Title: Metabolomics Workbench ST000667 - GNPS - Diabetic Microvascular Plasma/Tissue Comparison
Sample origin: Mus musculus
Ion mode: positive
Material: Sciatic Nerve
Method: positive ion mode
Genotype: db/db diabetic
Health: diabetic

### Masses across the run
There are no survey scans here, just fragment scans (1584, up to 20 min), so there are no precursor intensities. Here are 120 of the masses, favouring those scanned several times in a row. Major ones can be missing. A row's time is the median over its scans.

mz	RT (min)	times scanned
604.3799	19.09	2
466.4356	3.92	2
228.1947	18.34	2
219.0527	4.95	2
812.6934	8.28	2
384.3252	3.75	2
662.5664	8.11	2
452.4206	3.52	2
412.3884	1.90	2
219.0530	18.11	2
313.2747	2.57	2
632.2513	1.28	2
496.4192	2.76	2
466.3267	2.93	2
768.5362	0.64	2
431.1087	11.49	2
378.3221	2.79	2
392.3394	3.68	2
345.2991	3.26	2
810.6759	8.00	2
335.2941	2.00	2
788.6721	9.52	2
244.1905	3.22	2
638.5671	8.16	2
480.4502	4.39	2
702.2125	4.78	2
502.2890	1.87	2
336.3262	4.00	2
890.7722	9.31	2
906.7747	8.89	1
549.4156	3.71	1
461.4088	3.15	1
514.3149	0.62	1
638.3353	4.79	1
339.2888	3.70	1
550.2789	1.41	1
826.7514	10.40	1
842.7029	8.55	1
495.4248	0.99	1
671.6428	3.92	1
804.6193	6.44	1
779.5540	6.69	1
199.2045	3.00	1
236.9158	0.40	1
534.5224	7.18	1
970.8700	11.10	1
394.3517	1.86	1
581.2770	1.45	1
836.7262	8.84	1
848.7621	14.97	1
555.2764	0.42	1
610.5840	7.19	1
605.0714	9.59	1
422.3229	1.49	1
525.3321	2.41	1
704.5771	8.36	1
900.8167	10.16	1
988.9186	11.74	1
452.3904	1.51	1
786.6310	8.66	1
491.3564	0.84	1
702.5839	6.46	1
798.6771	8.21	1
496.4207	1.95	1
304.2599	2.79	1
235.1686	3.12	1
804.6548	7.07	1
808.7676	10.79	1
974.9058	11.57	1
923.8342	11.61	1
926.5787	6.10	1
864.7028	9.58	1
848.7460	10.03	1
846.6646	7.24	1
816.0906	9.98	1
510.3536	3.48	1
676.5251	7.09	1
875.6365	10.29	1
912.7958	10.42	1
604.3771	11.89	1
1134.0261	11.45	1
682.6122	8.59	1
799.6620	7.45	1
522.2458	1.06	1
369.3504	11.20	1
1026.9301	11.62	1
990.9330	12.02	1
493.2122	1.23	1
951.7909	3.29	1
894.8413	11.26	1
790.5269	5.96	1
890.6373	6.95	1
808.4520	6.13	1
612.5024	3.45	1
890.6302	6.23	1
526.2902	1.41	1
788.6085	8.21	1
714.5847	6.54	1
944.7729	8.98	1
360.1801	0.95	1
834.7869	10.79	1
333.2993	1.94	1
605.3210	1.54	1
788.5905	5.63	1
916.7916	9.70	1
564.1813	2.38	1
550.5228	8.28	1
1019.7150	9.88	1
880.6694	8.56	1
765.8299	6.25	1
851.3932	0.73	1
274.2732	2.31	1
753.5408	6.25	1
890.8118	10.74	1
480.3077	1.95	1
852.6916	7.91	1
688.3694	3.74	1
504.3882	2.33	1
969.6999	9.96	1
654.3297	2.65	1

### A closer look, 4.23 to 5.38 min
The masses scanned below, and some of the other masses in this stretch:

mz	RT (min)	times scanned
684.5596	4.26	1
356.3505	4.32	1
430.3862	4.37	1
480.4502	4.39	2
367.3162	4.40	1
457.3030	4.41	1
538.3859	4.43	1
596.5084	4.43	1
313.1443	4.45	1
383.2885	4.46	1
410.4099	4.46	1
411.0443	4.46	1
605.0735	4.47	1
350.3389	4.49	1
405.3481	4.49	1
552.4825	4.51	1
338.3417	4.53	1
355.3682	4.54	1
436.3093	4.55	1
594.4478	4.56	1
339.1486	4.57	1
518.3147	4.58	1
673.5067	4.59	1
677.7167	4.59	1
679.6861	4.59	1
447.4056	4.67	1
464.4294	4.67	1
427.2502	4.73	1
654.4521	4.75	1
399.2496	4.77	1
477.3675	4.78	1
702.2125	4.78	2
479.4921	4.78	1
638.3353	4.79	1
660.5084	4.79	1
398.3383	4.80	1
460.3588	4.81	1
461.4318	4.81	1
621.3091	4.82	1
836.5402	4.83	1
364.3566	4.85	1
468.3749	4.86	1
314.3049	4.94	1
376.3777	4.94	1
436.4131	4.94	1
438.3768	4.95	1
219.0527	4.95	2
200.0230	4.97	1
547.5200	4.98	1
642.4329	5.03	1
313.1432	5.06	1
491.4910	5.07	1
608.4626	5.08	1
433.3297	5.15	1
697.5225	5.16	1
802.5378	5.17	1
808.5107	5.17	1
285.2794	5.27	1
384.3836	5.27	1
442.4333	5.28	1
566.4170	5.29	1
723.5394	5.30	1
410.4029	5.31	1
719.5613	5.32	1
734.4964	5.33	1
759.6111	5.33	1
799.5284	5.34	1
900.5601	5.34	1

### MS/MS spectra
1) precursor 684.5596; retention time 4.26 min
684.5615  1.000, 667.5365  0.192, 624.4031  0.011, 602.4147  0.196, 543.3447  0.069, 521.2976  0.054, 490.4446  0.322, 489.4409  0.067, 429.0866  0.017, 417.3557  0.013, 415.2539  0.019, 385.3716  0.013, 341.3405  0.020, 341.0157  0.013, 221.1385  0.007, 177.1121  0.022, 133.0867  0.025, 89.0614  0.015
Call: Ion formula probably C36H78NO10+. A better scan would help confirm this.
Annotated peaks: 341.3405 C22H45O2+ | 415.2539 C18H39O10+ | 490.4446 C28H60NO5+ loss of C8H18O5 | 667.5365 C36H75O10+ loss of NH3 | 684.5615 C36H78NO10+ (precursor)

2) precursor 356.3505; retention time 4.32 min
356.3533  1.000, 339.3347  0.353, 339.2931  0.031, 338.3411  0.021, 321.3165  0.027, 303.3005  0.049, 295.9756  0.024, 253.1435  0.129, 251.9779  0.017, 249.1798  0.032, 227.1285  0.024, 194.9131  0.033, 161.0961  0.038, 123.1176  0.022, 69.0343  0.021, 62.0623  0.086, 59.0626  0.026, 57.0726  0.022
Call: Ion formula probably C22H46NO2+.

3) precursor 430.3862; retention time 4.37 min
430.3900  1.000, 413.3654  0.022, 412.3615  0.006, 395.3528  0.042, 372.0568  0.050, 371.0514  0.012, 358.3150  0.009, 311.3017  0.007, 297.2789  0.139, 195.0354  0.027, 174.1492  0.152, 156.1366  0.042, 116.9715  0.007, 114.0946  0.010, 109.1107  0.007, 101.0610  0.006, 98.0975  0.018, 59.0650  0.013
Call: Ion formula probably C25H52NO4+. A better scan would help confirm this.
Annotated peaks: 98.0975 C6H12N+ | 101.0610 C5H9O2+ | 174.1492 C9H20NO2+ | 297.2789 C19H37O2+ loss of C6H15NO2 | 395.3528 C25H47O3+ loss of H2O + NH3 | 413.3654 C25H49O4+ loss of NH3 | 430.3900 C25H52NO4+ (precursor)

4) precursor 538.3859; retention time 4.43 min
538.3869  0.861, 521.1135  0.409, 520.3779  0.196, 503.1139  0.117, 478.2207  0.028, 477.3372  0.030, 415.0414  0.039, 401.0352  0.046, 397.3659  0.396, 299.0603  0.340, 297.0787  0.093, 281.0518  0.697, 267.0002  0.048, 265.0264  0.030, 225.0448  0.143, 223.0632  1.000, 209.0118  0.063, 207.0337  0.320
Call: Lipid: LPE 22:0 (C27H56NO7P, [M+H]+).
Annotated peaks: 397.3659 C25H49O3+ loss of C2H8NO4P | 520.3779 C27H55NO6P+ loss of H2O | 538.3869 C27H57NO7P+ (precursor)

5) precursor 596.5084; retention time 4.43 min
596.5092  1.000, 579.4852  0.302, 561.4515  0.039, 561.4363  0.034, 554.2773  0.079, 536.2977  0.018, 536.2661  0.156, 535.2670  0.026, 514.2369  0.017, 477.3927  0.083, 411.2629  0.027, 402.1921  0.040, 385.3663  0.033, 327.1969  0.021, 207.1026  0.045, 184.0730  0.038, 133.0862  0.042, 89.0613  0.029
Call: Ion formula C32H70NO8+; adduct and structure open. A better scan would help confirm this.

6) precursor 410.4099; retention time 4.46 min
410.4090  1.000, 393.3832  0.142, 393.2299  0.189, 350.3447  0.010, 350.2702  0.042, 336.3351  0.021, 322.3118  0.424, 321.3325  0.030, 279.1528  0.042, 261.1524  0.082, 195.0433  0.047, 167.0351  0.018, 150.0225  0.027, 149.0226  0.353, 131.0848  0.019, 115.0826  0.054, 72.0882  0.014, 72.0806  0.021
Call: C25H52N3O+; most likely C25H51N3O as [M+H]+. No structure assigned.

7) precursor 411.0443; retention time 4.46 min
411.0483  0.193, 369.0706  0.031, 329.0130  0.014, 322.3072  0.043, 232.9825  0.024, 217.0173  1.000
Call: Formula candidates: C16H15N2O9S+, score 0.10.

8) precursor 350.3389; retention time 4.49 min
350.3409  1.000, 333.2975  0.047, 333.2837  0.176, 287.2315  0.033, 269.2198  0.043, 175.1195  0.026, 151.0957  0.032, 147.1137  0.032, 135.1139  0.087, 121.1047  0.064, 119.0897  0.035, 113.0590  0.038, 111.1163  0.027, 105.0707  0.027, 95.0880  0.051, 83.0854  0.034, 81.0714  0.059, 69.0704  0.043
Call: Small ions: 111.1163 C8H15+, 105.0707 C8H9+, 83.0854 C6H11+, 69.0704 C5H9+.

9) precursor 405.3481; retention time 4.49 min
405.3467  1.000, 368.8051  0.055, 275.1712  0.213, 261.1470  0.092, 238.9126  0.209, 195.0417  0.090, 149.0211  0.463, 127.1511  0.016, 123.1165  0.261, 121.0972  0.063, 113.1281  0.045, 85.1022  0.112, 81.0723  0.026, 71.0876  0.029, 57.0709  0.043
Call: Small ions: 123.1165 C9H15+, 85.1022 C6H13+, 57.0709 C4H9+.

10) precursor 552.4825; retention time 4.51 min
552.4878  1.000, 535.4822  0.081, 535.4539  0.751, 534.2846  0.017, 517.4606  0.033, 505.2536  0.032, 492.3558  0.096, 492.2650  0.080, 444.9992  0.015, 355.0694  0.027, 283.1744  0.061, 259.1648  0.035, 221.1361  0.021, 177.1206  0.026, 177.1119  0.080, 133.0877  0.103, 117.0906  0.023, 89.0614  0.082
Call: C30H66NO7+; most likely C30H62O7 as [M+NH4]+. No structure assigned. A better scan would help confirm this.
Annotated peaks: 283.1744 C12H27O7+ | 535.4539 C30H63O7+ loss of NH3 | 552.4878 C30H66NO7+ (precursor)
Candidates for C30H62O7 [M+NH4]+, with the chance of each: CCCCCCCCCCCCCCCCCCOCCOCCOCCOCCOCCOCCO 44% | not listed 56%

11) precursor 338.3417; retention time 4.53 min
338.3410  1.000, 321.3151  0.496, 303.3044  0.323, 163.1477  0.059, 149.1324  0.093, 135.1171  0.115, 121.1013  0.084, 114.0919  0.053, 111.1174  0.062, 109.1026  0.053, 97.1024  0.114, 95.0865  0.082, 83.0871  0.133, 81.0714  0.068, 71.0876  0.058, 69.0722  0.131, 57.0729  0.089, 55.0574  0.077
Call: A weak lead: FA 22:1 amide, C22H43NO, [M+H]+.
Annotated peaks: 95.0865 C7H11+ | 97.1024 C7H13+ | 109.1026 C8H13+ | 111.1174 C8H15+ | 114.0919 C6H12NO+ | 121.1013 C9H13+ | 135.1171 C10H15+ | 149.1324 C11H17+ | 163.1477 C12H19+ | 303.3044 C22H39+ loss of H2O + NH3 | 321.3151 C22H41O+ loss of NH3 | 338.3410 C22H44NO+ (precursor)

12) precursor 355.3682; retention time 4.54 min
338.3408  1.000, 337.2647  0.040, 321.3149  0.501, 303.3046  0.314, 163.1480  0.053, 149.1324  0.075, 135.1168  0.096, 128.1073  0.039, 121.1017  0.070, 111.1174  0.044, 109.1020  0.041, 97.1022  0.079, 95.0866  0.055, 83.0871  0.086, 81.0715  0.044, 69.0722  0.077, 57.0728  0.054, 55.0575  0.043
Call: Comes out with scan 11, and the two masses fit one molecule, C22H43NO, as [M+H]+ there and [M+NH4]+ here. The ion is then C22H47N2O+.
Annotated peaks: 95.0866 C7H11+ | 97.1022 C7H13+ | 109.1020 C8H13+ | 111.1174 C8H15+ | 121.1017 C9H13+ | 135.1168 C10H15+ | 149.1324 C11H17+ | 163.1480 C12H19+ | 338.3408 C22H44NO+ loss of NH3

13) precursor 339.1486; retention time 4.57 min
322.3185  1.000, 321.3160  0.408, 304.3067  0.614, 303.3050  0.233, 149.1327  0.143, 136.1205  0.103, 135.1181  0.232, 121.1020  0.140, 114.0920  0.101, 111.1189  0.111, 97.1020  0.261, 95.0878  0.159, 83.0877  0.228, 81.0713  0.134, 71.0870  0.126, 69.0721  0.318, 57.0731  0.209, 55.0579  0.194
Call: Small ions: 149.1327 C11H17+, 135.1181 C10H15+, 121.1020 C9H13+, 97.1020 C7H13+.

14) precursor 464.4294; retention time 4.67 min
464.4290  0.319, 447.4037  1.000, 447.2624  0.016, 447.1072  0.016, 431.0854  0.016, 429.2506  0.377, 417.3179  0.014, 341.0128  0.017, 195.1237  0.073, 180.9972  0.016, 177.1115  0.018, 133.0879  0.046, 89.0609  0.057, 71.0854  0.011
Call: Tentatively 2-[2-[2-(2-octadecoxyethoxy)ethoxy]ethoxy]ethanol, CCCCCCCCCCCCCCCCCCOCCOCCOCCOCCO or a related isomer (C26H54O5, [M+NH4]+). Likely class: Organooxygen compounds.
Annotated peaks: 195.1237 C8H19O5+ | 447.4037 C26H55O5+ loss of NH3 | 464.4290 C26H58NO5+ (precursor)

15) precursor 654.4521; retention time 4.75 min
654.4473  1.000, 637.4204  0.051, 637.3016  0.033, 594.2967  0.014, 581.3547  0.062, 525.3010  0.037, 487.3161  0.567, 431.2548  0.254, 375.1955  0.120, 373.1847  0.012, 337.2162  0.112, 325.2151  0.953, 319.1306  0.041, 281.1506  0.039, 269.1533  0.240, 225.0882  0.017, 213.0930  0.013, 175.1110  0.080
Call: Tentatively CC(C)(C)c1ccc(O)c(Cc2cc(C(C)(C)C)cc(Cc3cc(C(C)(C)C)cc(Cc4cc(C(C)(C)C)ccc4O)c3O)c2O)c1 or a related isomer (C43H56O4, [M+NH4]+). Likely class: Benzene and substituted derivatives.
Annotated peaks: 175.1110 C12H15O+ | 269.1533 C18H21O2+ | 325.2151 C22H29O2+ | 337.2162 C23H29O2+ | 375.1955 C25H27O3+ | 654.4473 C43H60NO4+ (precursor)
Candidates for C43H56O4 [M+NH4]+, with the chance of each: CC(C)(C)c1ccc(O)c(Cc2cc(C(C)(C)C)cc(Cc3cc(C(C)(C)C)cc(Cc4cc(C(C)(C)C)ccc4O)c3O)c2O)c1 28% | CC(C)(C)c1cc(Cc2ccc(O)c(C(C)(C)C)c2)c(O)c(Cc2cc(C(C)(C)C)cc(Cc3ccc(O)c(C(C)(C)C)c3)c2O)c1 6% | CC(C)(C)c1cc(C(c2ccc(O)c(C(C)(C)C)c2)C(C)(c2ccc(O)c(C(C)(C)C)c2)c2ccc(O)c(C(C)(C)C)c2)ccc1O 4% | not listed 62%

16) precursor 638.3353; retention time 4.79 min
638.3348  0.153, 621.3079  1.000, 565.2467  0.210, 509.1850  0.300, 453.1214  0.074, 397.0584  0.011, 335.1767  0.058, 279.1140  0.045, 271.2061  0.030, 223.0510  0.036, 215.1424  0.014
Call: Ion formula probably C33H54NO7P2+.
Annotated peaks: 453.1214 C21H27O7P2+ loss of C12H27N | 509.1850 C25H35O7P2+ loss of C8H19N | 565.2467 C29H43O7P2+ loss of C4H11N | 621.3079 C33H51O7P2+ loss of NH3 | 638.3348 C33H54NO7P2+ (precursor)
Candidates for C33H50O7P2 [M+NH4]+, with the chance of each: CC(C)(C)c1ccc(OP2OCC3(CO2)COP(=O)(Oc2ccc(C(C)(C)C)cc2C(C)(C)C)OC3)c(C(C)(C)C)c1 39% | not listed 61%

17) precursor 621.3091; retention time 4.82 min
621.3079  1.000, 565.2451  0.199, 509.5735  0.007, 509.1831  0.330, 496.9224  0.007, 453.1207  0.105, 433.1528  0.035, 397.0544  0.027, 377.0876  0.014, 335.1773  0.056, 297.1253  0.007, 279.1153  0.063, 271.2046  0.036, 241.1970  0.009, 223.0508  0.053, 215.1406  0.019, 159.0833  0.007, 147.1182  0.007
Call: C33H51O7P2+; most likely C33H50O7P2 as [M+H]+. No structure assigned. Likely class: Benzene and substituted derivatives.
Annotated peaks: 271.2046 C19H27O+ | 433.1528 C19H31O7P2+ loss of C14H20 | 453.1207 C21H27O7P2+ loss of C12H24 | 509.1831 C25H35O7P2+ loss of C8H16 | 565.2451 C29H43O7P2+ loss of C4H8 | 621.3079 C33H51O7P2+ (precursor)

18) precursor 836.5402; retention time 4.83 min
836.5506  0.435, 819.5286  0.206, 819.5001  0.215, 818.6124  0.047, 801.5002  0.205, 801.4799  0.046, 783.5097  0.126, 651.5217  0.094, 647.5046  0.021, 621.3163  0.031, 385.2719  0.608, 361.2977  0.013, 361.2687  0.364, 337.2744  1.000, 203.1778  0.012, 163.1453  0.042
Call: C46H79NO10P+; most likely C46H75O10P as [M+NH4]+. No structure assigned. Likely class: Glycerophospholipids.
Annotated peaks: 337.2744 C21H37O3+ | 651.5217 C39H71O7+ loss of C7H8NO3P | 783.5097 C42H74NO10P+• | 836.5506 C46H79NO10P+ (precursor)

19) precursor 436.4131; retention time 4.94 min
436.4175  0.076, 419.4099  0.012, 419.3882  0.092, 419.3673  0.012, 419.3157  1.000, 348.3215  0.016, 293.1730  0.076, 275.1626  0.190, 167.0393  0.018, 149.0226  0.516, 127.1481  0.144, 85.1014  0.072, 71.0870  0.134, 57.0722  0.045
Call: Small ions: 127.1481 C9H19+, 85.1014 C6H13+.

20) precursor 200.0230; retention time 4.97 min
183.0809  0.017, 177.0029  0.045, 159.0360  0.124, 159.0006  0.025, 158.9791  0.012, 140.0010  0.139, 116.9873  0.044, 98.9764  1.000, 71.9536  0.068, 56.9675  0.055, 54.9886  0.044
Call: Reads as calcium adduct ion (CaC6H10NO4+).

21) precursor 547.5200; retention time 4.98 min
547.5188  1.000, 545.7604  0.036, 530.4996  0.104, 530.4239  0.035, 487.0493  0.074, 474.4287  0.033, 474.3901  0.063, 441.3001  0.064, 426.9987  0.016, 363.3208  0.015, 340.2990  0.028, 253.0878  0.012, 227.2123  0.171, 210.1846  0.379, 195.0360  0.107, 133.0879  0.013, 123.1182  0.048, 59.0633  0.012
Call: Formula candidates: C35H67N2O2+, score 0.09. Neutral losses: NH3 to 530.4996. Small ions: 123.1182 C9H15+.

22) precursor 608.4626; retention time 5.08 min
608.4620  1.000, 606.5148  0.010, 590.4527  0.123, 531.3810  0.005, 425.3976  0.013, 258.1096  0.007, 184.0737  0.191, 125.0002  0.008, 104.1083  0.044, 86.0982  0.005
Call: Fragments are those of a lysophosphatidylcholine. Mass fits LPC 24:0, C32H66NO7P, as [M+H]+.
Annotated peaks: 104.1083 C5H14NO+ | 125.0002 C2H6O4P+ | 184.0737 C5H15NO4P+ | 425.3976 C27H53O3+ loss of C5H14NO4P | 590.4527 C32H65NO6P+ loss of H2O | 608.4620 C32H67NO7P+ (precursor)

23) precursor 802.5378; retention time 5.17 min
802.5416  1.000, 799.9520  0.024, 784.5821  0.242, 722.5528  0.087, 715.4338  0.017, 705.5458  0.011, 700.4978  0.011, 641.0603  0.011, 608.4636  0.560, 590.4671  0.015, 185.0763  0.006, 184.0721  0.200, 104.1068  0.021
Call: Likely the lipid PC 38:8 (C46H76NO8P, [M+H]+).

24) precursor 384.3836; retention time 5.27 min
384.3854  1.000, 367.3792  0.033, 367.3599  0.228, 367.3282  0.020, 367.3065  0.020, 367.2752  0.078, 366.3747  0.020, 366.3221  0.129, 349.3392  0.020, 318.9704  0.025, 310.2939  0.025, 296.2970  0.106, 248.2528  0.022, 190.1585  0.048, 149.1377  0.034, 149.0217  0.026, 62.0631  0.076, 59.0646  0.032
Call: Ion formula probably C24H50NO2+. A better scan would help confirm this.

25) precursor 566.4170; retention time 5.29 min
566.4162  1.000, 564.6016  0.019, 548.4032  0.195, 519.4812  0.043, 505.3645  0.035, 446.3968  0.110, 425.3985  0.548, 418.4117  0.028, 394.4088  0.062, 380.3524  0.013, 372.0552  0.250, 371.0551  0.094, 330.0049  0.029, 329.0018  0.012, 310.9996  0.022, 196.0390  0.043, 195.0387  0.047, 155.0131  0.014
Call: Fragments are those of a lysophosphatidylethanolamine. Mass fits LPE 24:0, C29H60NO7P, as [M+H]+.
Annotated peaks: 425.3985 C27H53O3+ loss of C2H8NO4P | 505.3645 C27H54O6P+ loss of C2H7NO | 566.4162 C29H61NO7P+ (precursor)

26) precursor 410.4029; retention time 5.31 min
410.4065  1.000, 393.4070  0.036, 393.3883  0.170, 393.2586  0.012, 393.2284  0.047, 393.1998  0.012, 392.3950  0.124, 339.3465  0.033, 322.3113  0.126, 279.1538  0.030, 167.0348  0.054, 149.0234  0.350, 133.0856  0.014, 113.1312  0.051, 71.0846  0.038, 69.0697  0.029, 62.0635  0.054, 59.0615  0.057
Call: Neutral losses: H2O to 392.3950. Small ions: 71.0846 C5H11+, 69.0697 C5H9+, 59.0615 C2H7N2+.

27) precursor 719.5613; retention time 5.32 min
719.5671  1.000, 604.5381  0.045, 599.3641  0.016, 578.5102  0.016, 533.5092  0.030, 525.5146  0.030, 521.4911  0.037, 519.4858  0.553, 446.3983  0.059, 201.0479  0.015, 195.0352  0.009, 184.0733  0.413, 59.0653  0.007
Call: Formula candidates: C39H80N2O7P+, score 0.09.

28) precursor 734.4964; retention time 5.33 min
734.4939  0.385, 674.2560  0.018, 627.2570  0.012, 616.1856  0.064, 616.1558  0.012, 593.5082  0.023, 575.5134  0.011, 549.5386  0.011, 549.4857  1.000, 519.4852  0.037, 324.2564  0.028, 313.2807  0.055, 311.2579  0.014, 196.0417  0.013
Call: Ion formula C38H73NO10P+; adduct and structure open. Likely class: Glycerophospholipids.
Annotated peaks: 549.4857 C35H65O4+ loss of C3H8NO6P | 734.4939 C38H73NO10P+ (precursor)

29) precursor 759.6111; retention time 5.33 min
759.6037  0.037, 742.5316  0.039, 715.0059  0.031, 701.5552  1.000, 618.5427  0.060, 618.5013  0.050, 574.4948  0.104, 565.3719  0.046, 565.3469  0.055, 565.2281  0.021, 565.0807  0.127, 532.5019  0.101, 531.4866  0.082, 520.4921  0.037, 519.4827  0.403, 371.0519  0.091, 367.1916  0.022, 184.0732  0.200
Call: Formula candidates: C46H84N2O4P+, score 0.09.

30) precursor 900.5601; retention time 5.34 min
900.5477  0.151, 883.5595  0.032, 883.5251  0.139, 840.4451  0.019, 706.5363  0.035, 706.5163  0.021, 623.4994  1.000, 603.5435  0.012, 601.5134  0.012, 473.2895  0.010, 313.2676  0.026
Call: C47H83NO13P+; most likely C47H79O13P as [M+NH4]+. No structure assigned. Likely class: Glycerophospholipids.

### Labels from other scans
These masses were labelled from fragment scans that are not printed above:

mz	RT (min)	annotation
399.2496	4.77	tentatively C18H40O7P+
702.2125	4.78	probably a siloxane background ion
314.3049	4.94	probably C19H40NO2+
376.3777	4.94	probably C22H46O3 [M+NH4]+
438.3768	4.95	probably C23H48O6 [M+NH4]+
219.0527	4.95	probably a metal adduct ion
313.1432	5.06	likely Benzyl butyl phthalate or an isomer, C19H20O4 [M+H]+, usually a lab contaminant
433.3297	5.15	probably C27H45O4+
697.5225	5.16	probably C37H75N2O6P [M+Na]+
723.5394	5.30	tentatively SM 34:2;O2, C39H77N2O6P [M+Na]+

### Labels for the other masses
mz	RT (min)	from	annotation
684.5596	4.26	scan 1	tentatively C36H78NO10+
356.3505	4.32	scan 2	tentatively C22H46NO2+
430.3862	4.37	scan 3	tentatively C25H52NO4+
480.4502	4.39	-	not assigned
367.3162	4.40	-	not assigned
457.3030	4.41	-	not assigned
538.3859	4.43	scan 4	LPE 22:0, C27H56NO7P [M+H]+
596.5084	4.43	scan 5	probably C32H70NO8+
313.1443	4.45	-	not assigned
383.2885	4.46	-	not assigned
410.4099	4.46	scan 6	probably C25H51N3O [M+H]+
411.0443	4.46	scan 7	not assigned
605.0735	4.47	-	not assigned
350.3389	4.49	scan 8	not assigned
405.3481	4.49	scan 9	not assigned
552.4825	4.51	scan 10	probably C30H62O7 [M+NH4]+
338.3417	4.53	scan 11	tentatively FA 22:1 amide, C22H43NO [M+H]+, usually a lab contaminant
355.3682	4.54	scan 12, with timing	probably [M+NH4]+ of the molecule that gives 338.3417 (tentatively FA 22:1 amide), usually a lab contaminant
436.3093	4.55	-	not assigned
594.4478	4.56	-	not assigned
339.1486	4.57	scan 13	not assigned
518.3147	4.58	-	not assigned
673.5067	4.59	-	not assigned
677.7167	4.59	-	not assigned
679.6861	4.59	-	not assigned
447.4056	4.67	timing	probably [M+H]+ of the molecule that gives 464.4294 (C26H54O5), usually a lab contaminant
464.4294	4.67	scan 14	tentatively 2-[2-[2-(2-octadecoxyethoxy)ethoxy]ethoxy]ethanol or an isomer, C26H54O5 [M+NH4]+, usually a lab contaminant
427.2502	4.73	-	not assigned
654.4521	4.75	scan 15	tentatively CC(C)(C)c1ccc(O)c(Cc2cc(C(C)(C)C)cc(Cc3cc(C(C)(C)C)cc(Cc4cc(C(C)(C)C)ccc4O)c3O)c2O)c1 or an isomer, C43H56O4 [M+NH4]+, usually a lab contaminant
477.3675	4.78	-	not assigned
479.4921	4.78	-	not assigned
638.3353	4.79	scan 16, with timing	probably [M+NH4]+ of the molecule that gives 621.3091 (C33H50O7P2)
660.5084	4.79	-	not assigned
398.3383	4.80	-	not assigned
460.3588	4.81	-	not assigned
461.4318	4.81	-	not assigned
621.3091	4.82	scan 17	probably C33H50O7P2 [M+H]+
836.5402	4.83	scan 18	probably C46H75O10P [M+NH4]+
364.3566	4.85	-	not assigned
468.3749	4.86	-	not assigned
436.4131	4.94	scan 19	not assigned
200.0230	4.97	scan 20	probably a calcium adduct ion
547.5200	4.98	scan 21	not assigned
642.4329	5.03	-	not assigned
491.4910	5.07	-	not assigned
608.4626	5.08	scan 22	LPC 24:0, C32H66NO7P [M+H]+
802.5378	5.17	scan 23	likely PC 38:8, C46H76NO8P [M+H]+
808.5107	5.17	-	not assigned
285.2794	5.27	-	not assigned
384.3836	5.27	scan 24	tentatively C24H50NO2+
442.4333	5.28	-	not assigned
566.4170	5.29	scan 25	LPE 24:0, C29H60NO7P [M+H]+
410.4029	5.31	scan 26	not assigned
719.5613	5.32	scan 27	not assigned
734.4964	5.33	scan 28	C38H73NO10P+
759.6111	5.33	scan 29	not assigned
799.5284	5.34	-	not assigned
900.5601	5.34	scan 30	probably C47H79O13P [M+NH4]+

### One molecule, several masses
- At 4.53 min, 2 masses probably come from one molecule, tentatively FA 22:1 amide (C22H43NO), usually a lab contaminant: 338.3417 [M+H]+ and 355.3682 [M+NH4]+.
- At 4.67 min, 2 masses probably come from one molecule, tentatively 2-[2-[2-(2-octadecoxyethoxy)ethoxy]ethoxy]ethanol or an isomer (C26H54O5), usually a lab contaminant: 464.4294 [M+NH4]+ and 447.4056 [M+H]+.
- At 4.82 min, 2 masses probably come from one molecule, C33H50O7P2: 621.3091 [M+H]+ and 638.3353 [M+NH4]+.